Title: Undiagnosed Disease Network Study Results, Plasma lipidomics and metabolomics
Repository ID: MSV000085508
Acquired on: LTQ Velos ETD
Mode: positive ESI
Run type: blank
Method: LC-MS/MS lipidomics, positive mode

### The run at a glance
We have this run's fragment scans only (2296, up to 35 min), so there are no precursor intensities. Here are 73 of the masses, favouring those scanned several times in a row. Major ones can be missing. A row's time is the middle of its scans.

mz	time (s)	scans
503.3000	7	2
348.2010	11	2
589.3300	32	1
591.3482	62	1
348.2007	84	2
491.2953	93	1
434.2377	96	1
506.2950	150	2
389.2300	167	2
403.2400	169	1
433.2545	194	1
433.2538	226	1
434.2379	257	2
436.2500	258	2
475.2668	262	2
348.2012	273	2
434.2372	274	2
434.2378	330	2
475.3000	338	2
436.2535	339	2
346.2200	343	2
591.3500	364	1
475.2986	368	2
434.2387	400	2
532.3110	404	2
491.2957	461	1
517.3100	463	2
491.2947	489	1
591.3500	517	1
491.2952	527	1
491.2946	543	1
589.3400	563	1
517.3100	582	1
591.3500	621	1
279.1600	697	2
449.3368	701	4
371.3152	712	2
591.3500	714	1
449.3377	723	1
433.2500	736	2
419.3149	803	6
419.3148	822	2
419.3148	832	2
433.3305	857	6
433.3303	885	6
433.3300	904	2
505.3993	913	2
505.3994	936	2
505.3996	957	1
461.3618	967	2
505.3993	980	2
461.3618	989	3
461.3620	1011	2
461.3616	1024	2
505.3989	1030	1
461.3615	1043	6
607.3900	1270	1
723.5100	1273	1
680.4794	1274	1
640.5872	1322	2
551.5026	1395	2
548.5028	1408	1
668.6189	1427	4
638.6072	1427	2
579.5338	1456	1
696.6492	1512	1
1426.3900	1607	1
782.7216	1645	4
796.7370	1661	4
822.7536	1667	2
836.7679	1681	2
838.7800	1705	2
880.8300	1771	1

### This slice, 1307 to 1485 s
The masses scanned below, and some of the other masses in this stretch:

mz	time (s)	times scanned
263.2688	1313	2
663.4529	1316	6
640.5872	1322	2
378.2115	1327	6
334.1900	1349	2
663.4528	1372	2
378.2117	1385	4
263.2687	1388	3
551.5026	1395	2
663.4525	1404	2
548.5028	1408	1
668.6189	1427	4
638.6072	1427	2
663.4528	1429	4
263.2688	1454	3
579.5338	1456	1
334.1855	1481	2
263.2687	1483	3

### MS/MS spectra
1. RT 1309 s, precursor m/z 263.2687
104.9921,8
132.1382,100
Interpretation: Best ion formula, uncertain: C14H35N2O2+. Confidence 0.74.
Annotated peaks:
  m/z 132.1382 C7H18NO+

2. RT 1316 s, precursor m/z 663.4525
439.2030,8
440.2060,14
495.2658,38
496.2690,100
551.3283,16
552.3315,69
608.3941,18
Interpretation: Likely Tris(2,4-di-tert-butylphenyl)phosphate, CC(C)(C)c1ccc(OP(=O)(Oc2ccc(C(C)(C)C)cc2C(C)(C)C)Oc2ccc(C(C)(C)C)cc2C(C)(C)C)c(C(C)(C)C)c1 (C42H63O4P, [M+H]+).

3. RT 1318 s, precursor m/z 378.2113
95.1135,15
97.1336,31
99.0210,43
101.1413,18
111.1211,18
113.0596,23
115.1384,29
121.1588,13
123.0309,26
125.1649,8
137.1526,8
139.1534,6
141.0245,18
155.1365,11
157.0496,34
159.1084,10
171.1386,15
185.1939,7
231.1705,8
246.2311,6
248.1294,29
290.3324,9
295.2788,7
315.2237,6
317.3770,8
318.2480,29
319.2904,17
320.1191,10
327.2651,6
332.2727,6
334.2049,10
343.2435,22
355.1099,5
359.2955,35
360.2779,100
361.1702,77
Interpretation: Best ion formula, uncertain: C17H32NO8+. This scan alone may not settle the call.

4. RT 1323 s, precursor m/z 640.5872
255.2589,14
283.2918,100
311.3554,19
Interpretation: The ion is C39H78NO5+. This scan alone may not settle the call. Much of the strong signal is not assigned to this ion.

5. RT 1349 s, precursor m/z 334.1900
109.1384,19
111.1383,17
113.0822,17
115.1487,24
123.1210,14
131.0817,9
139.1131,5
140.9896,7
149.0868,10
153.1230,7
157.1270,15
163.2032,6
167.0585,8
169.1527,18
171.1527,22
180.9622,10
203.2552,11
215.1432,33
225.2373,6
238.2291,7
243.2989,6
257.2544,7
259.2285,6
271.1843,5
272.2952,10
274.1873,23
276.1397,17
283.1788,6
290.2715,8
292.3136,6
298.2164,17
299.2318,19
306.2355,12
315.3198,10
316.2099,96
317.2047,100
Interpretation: Small ions: 131.0817 C5H11N2O2+, 113.0822 C4H9N4+. Formula: undetermined. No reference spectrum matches.

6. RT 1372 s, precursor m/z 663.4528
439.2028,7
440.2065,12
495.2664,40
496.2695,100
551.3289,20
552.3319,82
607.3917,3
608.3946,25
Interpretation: Likely Tris(2,4-di-tert-butylphenyl)phosphate, CC(C)(C)c1ccc(OP(=O)(Oc2ccc(C(C)(C)C)cc2C(C)(C)C)Oc2ccc(C(C)(C)C)cc2C(C)(C)C)c(C(C)(C)C)c1 (C42H63O4P, [M+H]+).

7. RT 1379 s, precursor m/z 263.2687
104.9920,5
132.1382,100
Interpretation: Best ion formula, uncertain: C14H35N2O2+. Confidence 0.74.
Annotated peaks:
  m/z 132.1382 C7H18NO+

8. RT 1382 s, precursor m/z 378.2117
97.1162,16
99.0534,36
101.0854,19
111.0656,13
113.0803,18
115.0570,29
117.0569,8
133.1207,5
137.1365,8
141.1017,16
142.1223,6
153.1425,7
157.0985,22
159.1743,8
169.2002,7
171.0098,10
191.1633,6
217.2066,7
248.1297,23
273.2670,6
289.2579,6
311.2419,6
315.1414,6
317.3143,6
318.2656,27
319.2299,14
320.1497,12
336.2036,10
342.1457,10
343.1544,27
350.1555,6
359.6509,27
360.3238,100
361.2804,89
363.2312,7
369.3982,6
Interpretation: Small ions: 159.1743 C10H23O+, 142.1223 C8H16NO+, 141.1017 C7H13N2O+. Formula: undetermined. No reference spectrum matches.

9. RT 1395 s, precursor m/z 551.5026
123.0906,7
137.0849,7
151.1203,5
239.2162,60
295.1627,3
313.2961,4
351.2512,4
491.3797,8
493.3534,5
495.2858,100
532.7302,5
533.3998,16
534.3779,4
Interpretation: The ion is C35H67O4+. This scan alone may not settle the call.

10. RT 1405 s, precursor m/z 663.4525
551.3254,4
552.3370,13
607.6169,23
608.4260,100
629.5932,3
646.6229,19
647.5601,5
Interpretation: The ion is C42H64O4P+. This scan alone may not settle the call.

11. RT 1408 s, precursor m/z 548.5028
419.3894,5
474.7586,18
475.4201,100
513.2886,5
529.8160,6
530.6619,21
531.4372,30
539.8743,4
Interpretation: The ion is C35H66NO3+. This scan alone may not settle the call. Much of the strong signal is not assigned to this ion.

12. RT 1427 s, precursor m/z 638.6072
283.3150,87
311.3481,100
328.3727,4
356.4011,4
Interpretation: Best ion formula, uncertain: C40H80NO4+. Much of the strong signal is not assigned to this ion.

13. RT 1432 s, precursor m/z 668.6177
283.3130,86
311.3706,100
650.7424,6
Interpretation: Best ion formula, uncertain: C41H82NO5+. Much of the strong signal is not assigned to this ion.

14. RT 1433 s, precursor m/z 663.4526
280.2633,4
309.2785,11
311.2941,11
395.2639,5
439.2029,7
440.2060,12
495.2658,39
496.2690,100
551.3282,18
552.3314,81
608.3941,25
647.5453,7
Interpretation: Likely Tris(2,4-di-tert-butylphenyl)phosphate, CC(C)(C)c1ccc(OP(=O)(Oc2ccc(C(C)(C)C)cc2C(C)(C)C)Oc2ccc(C(C)(C)C)cc2C(C)(C)C)c(C(C)(C)C)c1 (C42H63O4P, [M+H]+).

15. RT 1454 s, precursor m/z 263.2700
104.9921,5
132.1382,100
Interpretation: Best ion formula, uncertain: C14H35N2O2+. Confidence 0.74.
Annotated peaks:
  m/z 132.1382 C7H18NO+

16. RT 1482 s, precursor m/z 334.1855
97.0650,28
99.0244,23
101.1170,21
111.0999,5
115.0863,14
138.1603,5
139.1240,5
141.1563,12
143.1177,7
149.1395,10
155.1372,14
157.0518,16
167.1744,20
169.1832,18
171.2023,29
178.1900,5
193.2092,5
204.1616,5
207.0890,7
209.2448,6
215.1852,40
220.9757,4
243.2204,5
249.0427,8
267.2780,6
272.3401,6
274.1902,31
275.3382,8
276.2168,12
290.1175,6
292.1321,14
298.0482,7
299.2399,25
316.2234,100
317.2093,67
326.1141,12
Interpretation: Small ions: 149.1395 C5H17N4O+, 143.1177 C7H15N2O+, 115.0863 C5H11N2O+, 97.0650 C6H9O+. Formula: undetermined. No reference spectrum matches.

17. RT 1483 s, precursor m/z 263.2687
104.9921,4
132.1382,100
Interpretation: Best ion formula, uncertain: C14H35N2O2+. Confidence 0.74.
Annotated peaks:
  m/z 132.1382 C7H18NO+

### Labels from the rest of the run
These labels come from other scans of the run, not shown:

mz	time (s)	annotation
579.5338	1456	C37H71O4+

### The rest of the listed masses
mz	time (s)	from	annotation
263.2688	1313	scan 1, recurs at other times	tentatively C14H35N2O2+ (perhaps background, or a peak's tail)
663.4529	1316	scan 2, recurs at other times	likely Tris(2,4-di-tert-butylphenyl)phosphate, C42H63O4P [M+H]+, usually a lab contaminant (perhaps background, or a peak's tail)
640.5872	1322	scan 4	probably C39H78NO5+ (the spectrum may be mixed)
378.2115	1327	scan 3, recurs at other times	tentatively C17H32NO8+ (perhaps background, or a peak's tail)
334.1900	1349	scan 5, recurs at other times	unlabelled (perhaps background, or a peak's tail)
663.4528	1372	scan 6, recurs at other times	likely Tris(2,4-di-tert-butylphenyl)phosphate, C42H63O4P [M+H]+, usually a lab contaminant (perhaps background, or a peak's tail)
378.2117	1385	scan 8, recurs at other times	unlabelled (perhaps background, or a peak's tail)
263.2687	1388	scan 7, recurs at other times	tentatively C14H35N2O2+ (perhaps background, or a peak's tail)
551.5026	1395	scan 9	probably C35H67O4+
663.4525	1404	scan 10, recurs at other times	probably C42H64O4P+ (perhaps background, or a peak's tail)
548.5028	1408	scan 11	probably C35H66NO3+ (the spectrum may be mixed)
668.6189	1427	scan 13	tentatively C41H82NO5+ (the spectrum may be mixed)
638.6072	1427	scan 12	tentatively C40H80NO4+ (the spectrum may be mixed)
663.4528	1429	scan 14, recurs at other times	likely Tris(2,4-di-tert-butylphenyl)phosphate, C42H63O4P [M+H]+, usually a lab contaminant (perhaps background, or a peak's tail)
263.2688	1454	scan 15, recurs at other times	tentatively C14H35N2O2+ (perhaps background, or a peak's tail)
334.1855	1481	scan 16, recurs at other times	unlabelled (perhaps background, or a peak's tail)
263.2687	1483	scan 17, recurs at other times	tentatively C14H35N2O2+ (perhaps background, or a peak's tail)